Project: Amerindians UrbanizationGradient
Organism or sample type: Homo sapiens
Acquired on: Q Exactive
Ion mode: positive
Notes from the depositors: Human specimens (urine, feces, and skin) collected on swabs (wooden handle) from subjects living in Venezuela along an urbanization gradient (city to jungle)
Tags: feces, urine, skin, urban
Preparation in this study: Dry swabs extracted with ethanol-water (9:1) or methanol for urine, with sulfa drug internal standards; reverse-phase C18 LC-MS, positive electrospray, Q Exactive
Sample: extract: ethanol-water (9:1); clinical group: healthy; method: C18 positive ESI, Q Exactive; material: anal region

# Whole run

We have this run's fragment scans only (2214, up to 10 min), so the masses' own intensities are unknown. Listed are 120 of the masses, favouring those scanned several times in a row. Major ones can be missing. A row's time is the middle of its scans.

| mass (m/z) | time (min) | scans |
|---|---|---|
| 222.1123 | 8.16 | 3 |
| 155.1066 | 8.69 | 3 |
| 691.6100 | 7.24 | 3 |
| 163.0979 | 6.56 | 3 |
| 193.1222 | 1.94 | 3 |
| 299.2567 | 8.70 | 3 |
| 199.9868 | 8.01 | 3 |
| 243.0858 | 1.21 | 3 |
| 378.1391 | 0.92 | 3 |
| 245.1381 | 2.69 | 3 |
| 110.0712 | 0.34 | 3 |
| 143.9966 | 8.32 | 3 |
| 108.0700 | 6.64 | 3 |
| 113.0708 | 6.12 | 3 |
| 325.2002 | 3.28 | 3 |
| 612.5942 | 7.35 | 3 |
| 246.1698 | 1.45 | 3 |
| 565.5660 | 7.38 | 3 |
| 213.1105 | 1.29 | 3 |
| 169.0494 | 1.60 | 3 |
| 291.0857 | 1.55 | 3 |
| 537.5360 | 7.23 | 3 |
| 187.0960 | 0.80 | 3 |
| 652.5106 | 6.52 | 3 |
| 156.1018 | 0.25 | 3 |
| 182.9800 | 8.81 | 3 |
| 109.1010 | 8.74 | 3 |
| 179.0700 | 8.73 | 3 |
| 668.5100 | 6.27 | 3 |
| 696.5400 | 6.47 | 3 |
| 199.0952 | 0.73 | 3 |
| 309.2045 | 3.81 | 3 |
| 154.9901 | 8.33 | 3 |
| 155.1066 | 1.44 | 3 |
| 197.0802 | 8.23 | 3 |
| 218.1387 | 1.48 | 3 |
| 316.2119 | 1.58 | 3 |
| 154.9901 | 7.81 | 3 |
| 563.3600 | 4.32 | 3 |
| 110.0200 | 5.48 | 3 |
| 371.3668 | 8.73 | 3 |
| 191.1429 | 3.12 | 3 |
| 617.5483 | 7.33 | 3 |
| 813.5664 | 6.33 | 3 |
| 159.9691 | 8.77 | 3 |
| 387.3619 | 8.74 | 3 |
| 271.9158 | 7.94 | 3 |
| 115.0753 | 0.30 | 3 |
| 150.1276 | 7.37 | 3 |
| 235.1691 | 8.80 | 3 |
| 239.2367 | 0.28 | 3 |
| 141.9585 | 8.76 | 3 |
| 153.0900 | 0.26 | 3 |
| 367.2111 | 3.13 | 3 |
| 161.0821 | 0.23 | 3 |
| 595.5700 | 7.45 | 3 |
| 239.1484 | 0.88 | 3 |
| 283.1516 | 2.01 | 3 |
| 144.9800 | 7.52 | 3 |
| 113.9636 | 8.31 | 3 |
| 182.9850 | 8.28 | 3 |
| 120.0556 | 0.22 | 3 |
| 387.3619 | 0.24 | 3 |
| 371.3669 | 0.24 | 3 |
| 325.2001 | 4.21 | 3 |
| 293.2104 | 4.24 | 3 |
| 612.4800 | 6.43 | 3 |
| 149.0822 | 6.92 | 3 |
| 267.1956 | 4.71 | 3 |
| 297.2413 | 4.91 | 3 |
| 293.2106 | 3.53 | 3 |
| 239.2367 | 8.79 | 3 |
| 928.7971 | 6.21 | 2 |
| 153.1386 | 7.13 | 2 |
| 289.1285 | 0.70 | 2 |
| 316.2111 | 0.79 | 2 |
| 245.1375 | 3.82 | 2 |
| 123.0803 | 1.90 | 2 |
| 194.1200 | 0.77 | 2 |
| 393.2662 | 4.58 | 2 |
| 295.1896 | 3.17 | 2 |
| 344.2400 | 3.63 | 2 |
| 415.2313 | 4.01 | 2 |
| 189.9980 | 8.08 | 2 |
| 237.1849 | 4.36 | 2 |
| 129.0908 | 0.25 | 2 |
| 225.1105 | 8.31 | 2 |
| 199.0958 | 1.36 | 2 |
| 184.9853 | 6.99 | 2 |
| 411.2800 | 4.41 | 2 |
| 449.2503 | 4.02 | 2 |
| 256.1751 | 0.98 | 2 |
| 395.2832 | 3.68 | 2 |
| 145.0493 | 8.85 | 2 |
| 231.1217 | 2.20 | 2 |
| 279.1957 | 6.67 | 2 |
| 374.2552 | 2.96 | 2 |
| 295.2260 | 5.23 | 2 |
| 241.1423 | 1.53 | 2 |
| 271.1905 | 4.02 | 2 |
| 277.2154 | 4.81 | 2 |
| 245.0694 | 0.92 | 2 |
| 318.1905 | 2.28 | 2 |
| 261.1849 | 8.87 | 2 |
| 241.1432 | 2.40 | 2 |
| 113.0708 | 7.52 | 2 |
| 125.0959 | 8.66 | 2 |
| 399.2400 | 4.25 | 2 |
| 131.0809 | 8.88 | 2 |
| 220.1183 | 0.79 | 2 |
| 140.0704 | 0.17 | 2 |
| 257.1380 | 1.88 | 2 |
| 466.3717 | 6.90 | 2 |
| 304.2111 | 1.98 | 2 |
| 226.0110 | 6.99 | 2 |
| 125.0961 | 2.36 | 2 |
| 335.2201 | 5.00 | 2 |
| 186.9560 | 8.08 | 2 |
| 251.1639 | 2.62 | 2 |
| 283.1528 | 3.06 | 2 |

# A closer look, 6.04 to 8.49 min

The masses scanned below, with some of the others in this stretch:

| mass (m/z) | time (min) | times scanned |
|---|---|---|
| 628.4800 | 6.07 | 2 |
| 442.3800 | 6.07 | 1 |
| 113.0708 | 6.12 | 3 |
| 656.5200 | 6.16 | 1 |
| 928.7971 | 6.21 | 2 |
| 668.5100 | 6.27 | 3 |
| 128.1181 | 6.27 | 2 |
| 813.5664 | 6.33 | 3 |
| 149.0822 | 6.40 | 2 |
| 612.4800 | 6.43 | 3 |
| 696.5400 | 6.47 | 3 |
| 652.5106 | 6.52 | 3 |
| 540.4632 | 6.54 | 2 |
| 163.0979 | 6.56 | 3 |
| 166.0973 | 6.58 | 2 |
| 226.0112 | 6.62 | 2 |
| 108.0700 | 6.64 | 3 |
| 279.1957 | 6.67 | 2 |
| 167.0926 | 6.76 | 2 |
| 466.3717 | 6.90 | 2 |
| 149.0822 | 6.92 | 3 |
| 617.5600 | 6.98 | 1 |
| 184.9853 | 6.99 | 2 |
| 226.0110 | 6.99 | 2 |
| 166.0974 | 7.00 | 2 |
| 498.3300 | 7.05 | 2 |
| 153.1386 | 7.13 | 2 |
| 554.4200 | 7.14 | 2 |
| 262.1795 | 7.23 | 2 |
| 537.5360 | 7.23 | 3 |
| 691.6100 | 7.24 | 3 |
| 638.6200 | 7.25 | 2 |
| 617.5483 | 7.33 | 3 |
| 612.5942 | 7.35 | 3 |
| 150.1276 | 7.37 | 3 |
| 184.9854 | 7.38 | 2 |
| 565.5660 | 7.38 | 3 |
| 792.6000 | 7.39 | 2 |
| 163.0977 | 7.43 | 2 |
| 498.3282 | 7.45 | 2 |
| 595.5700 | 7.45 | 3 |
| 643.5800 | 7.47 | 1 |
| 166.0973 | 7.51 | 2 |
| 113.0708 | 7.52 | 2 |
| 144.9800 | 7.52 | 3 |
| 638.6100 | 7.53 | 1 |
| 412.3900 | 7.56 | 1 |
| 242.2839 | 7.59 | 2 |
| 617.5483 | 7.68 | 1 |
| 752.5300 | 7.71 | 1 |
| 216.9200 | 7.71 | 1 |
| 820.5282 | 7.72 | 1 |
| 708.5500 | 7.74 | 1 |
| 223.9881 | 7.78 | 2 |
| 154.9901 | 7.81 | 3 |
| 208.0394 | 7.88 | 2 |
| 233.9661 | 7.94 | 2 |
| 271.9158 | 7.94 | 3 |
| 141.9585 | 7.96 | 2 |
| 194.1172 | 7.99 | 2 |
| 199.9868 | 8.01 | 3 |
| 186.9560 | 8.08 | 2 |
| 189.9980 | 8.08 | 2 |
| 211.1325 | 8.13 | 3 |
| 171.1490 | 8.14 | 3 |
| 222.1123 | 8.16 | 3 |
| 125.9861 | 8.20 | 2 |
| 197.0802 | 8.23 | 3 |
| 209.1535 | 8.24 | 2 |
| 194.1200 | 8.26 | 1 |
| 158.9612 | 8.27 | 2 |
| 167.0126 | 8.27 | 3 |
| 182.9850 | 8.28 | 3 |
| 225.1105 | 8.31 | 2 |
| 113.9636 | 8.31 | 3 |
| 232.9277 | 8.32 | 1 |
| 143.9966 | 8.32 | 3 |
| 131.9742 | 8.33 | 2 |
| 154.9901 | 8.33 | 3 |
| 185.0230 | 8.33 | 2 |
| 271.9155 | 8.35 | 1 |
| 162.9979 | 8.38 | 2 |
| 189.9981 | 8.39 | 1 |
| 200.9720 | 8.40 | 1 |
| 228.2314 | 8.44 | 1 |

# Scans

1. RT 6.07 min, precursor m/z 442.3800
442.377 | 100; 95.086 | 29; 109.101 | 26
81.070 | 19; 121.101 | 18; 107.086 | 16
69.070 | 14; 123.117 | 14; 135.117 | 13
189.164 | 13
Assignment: Formula candidates: C26H53NO2P+ 0.23. Low-mass fragments fit 135.117 C10H15+, 123.117 C9H15+, 109.101 C8H13+, 107.086 C8H11+, 95.086 C7H11+, 81.070 C6H9+, 69.070 C5H9+.

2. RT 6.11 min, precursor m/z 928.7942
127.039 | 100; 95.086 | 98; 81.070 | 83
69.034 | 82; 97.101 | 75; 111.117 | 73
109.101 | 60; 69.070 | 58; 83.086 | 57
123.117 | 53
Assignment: Low-mass fragments fit 123.117 C9H15+, 111.117 C8H15+, 109.101 C8H13+, 97.101 C7H13+, 95.086 C7H11+, 83.086 C6H11+, 81.070 C6H9+, 69.070 C5H9+, 69.034 C4H5O+.

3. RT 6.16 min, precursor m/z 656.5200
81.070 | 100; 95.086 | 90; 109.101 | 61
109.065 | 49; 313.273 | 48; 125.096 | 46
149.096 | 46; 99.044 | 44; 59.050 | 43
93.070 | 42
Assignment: Formula candidates: C36H70N3O7+ 0.30. Low-mass fragments fit 109.101 C8H13+, 109.065 C7H9O+, 99.044 C5H7O2+, 95.086 C7H11+, 93.070 C7H9+, 81.070 C6H9+, 59.050 C3H7O+.

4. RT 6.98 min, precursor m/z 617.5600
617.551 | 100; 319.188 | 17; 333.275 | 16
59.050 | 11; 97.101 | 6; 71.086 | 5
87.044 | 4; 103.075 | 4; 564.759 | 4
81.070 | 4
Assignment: Low-mass fragments fit 97.101 C7H13+, 87.044 C4H7O2+, 81.070 C6H9+, 71.086 C5H11+, 59.050 C3H7O+.

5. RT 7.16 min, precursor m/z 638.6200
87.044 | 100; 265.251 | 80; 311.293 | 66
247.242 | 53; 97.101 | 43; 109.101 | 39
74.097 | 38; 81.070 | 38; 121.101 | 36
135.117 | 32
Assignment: Low-mass fragments fit 135.117 C10H15+, 109.101 C8H13+, 97.101 C7H13+, 87.044 C4H7O2+, 81.070 C6H9+, 74.097 C4H12N+.

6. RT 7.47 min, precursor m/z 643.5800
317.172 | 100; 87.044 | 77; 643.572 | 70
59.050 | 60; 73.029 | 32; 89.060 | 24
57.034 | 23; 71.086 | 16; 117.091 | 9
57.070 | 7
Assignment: Low-mass fragments fit 89.060 C4H9O2+, 87.044 C4H7O2+, 73.029 C3H5O2+, 71.086 C5H11+, 59.050 C3H7O+, 57.070 C4H9+, 57.034 C3H5O+.

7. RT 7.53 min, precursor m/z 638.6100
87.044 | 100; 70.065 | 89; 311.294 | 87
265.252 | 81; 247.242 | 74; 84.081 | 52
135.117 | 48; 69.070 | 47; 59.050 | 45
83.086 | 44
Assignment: Formula candidates: C40H80NO4+ 0.59. If C40H80NO4+: peaks explained: 311.294 C20H39O2+, 265.252 C18H33O+, 247.242 C18H31+, 135.117 C10H15+, 87.044 C4H7O2+, 83.086 C6H11+, 69.070 C5H9+, 59.050 C3H7O+.

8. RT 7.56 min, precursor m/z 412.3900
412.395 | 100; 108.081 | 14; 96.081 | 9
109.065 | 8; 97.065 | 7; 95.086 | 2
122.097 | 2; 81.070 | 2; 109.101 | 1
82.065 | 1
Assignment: Ion C29H50N+, likely [M+H]+ of C29H49N; structure open. Likely class: Steroids and steroid derivatives.
Possible structures for C29H49N [M+H]+ (probability):
  CCC(CCC(C)C1CCC2C3CCC4=CC(=N)CCC4(C)C3CCC12C)C(C)C (in silico) 0.19
  not listed 0.81
Fragment ions:
  81.070 = C6H9+
  82.065 = C5H8N+
  95.086 = C7H11+
  96.081 = C6H10N+
  108.081 = C7H10N+
  109.101 = C8H13+
  122.097 = C8H12N+
  412.395 = precursor

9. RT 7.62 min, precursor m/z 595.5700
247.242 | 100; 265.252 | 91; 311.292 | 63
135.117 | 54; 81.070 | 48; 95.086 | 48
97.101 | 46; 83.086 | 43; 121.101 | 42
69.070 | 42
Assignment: Ion formula C38H75O4+; adduct and structure open. Likely class: Fatty Acyls.
Fragment ions:
  69.070 = C5H9+
  81.070 = C6H9+
  83.086 = C6H11+
  95.086 = C7H11+
  97.101 = C7H13+
  135.117 = C10H15+
  247.242 = C18H31+
  265.252 = C18H33O+

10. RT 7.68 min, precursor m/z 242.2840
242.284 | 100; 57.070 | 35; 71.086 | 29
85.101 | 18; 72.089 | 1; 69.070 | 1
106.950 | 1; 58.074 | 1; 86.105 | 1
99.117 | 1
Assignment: Ion formula C16H36N+; adduct and structure open. Likely class: Organonitrogen compounds.
Fragment ions:
  57.070 = C4H9+
  71.086 = C5H11+
  85.101 = C6H13+
  242.284 = precursor

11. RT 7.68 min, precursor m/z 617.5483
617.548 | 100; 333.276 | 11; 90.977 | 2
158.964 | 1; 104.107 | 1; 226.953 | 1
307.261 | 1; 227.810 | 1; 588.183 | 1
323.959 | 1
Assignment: Ion C38H74NaO4+, likely [M+Na]+ of C38H74O4; structure open. This ion alone may not settle the call.
Fragment ions:
  307.261 = C18H36NaO2+
  333.276 = C20H38NaO2+
  617.548 = precursor

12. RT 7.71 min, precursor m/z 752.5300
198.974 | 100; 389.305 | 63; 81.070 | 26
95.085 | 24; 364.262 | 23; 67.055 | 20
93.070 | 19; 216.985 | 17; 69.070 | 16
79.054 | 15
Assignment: Low-mass fragments fit 95.085 C7H11+, 93.070 C7H9+, 81.070 C6H9+, 79.054 C6H7+, 69.070 C5H9+, 67.055 C5H7+.

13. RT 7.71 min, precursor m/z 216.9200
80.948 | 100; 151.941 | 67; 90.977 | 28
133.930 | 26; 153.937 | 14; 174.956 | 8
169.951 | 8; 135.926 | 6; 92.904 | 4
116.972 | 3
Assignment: Likely inorganic or metal-containing ion.

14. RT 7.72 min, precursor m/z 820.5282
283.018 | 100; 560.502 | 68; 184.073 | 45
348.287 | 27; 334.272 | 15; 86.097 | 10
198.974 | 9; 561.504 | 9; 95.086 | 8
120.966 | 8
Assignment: Ion C40H80NNaO12P+, likely [M+Na]+ of C40H80NO12P; structure open.
Fragment ions:
  86.097 = C5H12N+
  95.086 = C7H11+
  283.018 = C6H13NaO9P+
  334.272 = C19H37NNaO2+
  348.287 = C20H39NNaO2+

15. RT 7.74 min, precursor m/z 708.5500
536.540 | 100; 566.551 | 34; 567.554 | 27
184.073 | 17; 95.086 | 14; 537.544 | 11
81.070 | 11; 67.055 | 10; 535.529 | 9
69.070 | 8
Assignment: Low-mass fragments fit 95.086 C7H11+, 81.070 C6H9+, 69.070 C5H9+, 67.055 C5H7+.

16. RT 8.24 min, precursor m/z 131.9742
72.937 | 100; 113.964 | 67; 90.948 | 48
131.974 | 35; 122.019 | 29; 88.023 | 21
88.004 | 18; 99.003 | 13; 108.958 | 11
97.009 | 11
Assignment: Probably not a sample metabolite as such: iron adduct ion, FeC2H6NO2+.

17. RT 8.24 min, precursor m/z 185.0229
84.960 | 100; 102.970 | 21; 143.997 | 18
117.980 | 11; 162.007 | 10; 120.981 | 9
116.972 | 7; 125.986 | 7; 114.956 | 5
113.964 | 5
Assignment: Likely inorganic or metal-containing ion.

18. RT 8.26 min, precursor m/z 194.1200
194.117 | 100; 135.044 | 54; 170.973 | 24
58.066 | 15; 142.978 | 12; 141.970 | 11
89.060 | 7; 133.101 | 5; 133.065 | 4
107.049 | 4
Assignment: Ion C11H16NO2+, likely [M+H]+ of C11H15NO2; structure open.
Fragment ions:
  58.066 = C3H8N+
  107.049 = C7H7O+ (loss of C4H9NO)
  133.065 = C9H9O+ (loss of C2H7NO)
  135.044 = C8H7O2+ (loss of C3H9N)
  194.117 = precursor

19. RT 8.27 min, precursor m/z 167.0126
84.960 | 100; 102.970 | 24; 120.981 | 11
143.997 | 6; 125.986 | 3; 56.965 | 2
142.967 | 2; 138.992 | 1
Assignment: Probably not a sample metabolite as such: calcium adduct ion, CaC5H7N2O2+.

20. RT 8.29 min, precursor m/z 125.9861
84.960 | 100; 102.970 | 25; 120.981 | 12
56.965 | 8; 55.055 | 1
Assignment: Probably not a sample metabolite as such: calcium adduct ion, CaC3H4NO2+.

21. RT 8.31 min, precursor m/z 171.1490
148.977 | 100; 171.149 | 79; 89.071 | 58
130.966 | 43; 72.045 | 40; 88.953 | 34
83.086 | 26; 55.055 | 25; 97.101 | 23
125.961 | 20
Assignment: Ion formula probably C9H19N2O+. Some main peaks are unassigned, so the spectrum may be mixed.

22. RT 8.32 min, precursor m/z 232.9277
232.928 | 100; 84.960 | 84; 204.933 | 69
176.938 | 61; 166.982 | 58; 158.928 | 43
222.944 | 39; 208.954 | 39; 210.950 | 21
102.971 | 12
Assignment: Likely inorganic or metal-containing ion.

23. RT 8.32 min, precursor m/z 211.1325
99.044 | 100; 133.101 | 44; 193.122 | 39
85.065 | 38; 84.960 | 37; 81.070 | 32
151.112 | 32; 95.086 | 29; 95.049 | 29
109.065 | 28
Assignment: Ion formula C12H19O3+; adduct and structure open.
Fragment ions:
  81.070 = C6H9+
  85.065 = C5H9O+
  95.049 = C6H7O+
  95.086 = C7H11+
  99.044 = C5H7O2+
  109.065 = C7H9O+
  151.112 = C10H15O+ (loss of C2H4O2)
  193.122 = C12H17O2+ (loss of H2O)

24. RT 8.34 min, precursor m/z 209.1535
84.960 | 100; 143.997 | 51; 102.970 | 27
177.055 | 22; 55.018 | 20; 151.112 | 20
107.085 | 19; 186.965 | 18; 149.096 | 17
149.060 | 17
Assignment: Ion C13H21O2+, likely [M+H]+ of C13H20O2; structure open. Some main peaks are unassigned, so the spectrum may be mixed.

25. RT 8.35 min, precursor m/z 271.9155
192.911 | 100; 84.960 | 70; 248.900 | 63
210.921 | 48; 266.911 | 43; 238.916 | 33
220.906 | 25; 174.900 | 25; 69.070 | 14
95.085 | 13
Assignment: Likely inorganic or metal-containing ion.

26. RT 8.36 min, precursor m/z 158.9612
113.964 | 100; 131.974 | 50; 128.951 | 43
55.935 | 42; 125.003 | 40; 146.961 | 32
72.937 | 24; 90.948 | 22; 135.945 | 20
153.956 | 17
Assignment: Likely inorganic or metal-containing ion.

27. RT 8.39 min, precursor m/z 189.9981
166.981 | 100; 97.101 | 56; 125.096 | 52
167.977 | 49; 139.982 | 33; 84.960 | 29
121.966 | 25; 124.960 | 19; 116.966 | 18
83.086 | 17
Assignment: Likely inorganic or metal-containing ion.

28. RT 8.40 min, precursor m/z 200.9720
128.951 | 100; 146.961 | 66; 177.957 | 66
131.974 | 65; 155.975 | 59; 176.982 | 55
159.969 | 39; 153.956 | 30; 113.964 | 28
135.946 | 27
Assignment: Probably not a sample metabolite as such: iron adduct ion, FeC5H7NO4+. This scan alone may not settle the call.

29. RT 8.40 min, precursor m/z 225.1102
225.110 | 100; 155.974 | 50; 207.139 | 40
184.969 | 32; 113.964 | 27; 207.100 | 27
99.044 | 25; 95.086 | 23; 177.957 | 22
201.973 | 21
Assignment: Ion formula probably C10H18NaO4+. This ion alone may not settle the call.

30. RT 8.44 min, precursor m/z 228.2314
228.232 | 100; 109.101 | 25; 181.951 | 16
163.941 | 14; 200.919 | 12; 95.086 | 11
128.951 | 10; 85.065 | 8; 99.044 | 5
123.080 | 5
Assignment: Ion formula C14H30NO+; adduct and structure open.

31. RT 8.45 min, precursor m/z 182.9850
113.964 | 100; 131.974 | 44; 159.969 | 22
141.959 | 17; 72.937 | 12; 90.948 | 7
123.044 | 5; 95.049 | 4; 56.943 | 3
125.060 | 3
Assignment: Likely inorganic or metal-containing ion.

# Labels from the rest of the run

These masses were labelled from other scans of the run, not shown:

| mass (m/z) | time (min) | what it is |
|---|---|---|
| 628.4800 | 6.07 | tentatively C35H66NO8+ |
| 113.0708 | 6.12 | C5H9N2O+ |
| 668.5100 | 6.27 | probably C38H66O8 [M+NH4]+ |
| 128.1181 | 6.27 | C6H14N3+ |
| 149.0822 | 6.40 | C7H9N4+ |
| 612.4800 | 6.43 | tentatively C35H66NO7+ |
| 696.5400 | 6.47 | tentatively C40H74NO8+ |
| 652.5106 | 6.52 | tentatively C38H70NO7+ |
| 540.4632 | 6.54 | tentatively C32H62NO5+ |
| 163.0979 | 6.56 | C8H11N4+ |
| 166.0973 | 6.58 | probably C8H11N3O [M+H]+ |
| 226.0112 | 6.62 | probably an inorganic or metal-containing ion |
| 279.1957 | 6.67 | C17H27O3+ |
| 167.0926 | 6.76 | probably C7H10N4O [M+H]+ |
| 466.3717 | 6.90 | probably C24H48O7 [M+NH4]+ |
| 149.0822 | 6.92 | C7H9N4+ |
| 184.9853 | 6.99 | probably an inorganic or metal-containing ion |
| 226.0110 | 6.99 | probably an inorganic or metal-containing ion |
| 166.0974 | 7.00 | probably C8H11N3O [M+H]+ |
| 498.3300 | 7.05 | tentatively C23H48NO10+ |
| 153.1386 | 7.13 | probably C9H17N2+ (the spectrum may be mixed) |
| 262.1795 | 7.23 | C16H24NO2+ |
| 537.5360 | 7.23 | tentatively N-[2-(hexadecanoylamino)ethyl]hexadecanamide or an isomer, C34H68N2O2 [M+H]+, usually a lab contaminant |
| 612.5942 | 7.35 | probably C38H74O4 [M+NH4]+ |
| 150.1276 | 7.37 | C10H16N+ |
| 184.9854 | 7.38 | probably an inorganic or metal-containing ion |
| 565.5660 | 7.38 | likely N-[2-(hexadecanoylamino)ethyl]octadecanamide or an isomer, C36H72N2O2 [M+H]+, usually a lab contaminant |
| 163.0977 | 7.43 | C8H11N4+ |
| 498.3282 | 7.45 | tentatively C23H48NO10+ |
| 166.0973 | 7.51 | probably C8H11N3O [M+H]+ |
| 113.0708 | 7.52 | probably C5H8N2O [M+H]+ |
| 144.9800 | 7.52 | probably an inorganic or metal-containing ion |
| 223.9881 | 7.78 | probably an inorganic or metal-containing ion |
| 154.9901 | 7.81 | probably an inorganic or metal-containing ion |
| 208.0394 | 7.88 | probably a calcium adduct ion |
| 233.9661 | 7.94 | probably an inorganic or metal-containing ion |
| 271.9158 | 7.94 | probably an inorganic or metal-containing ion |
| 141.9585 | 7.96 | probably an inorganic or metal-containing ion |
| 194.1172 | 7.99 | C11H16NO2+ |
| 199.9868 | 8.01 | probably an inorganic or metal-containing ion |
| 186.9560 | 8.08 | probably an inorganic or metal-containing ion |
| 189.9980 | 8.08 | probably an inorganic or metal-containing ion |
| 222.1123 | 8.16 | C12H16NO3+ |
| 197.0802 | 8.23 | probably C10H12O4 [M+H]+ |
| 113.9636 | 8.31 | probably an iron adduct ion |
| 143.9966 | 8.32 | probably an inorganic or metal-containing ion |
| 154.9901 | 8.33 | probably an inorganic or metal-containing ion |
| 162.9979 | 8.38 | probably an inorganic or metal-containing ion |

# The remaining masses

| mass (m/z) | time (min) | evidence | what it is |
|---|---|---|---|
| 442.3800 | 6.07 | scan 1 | unknown |
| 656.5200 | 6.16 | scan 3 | unknown |
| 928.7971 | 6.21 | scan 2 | unknown |
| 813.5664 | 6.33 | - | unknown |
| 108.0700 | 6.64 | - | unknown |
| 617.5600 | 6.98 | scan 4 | unknown |
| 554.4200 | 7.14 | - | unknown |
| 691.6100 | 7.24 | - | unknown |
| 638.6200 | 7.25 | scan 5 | unknown |
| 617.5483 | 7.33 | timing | probably [M+Na]+ of the molecule that gives 612.5942 (C38H74O4) |
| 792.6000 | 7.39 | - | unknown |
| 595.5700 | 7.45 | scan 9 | C38H75O4+ |
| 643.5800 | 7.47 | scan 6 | unknown |
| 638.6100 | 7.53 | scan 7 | unknown |
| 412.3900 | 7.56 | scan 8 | probably C29H49N [M+H]+ |
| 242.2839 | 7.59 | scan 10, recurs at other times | C16H36N+ (perhaps background, or a peak's tail) |
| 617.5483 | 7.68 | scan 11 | probably C38H74O4 [M+Na]+ |
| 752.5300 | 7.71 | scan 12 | unknown |
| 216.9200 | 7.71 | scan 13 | probably an inorganic or metal-containing ion |
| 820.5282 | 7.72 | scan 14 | probably C40H80NO12P [M+Na]+ |
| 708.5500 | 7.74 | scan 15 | unknown |
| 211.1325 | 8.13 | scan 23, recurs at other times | C12H19O3+ (perhaps background, or a peak's tail) |
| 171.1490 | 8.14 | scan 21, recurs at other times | tentatively C9H19N2O+ (the spectrum may be mixed) (perhaps background, or a peak's tail) |
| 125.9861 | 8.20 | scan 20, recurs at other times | probably a calcium adduct ion (perhaps background, or a peak's tail) |
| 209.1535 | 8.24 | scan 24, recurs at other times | probably C13H20O2 [M+H]+ (the spectrum may be mixed) (perhaps background, or a peak's tail) |
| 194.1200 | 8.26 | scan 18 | probably C11H15NO2 [M+H]+ |
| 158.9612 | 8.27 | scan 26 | probably an inorganic or metal-containing ion |
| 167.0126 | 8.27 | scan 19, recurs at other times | probably a calcium adduct ion (perhaps background, or a peak's tail) |
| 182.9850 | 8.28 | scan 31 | probably an inorganic or metal-containing ion |
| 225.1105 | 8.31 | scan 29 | tentatively C10H18NaO4+ |
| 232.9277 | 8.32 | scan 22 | probably an inorganic or metal-containing ion |
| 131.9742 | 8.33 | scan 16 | probably an iron adduct ion |
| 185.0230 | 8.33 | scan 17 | probably an inorganic or metal-containing ion |
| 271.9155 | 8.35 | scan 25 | probably an inorganic or metal-containing ion |
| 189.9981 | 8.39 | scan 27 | probably an inorganic or metal-containing ion |
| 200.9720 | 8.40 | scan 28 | probably an iron adduct ion |
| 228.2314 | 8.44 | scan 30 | probably C14H30NO+ |

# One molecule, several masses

- At 7.35 min, 2 masses probably come from one molecule, C38H74O4: 612.5942 [M+NH4]+ and 617.5483 [M+Na]+.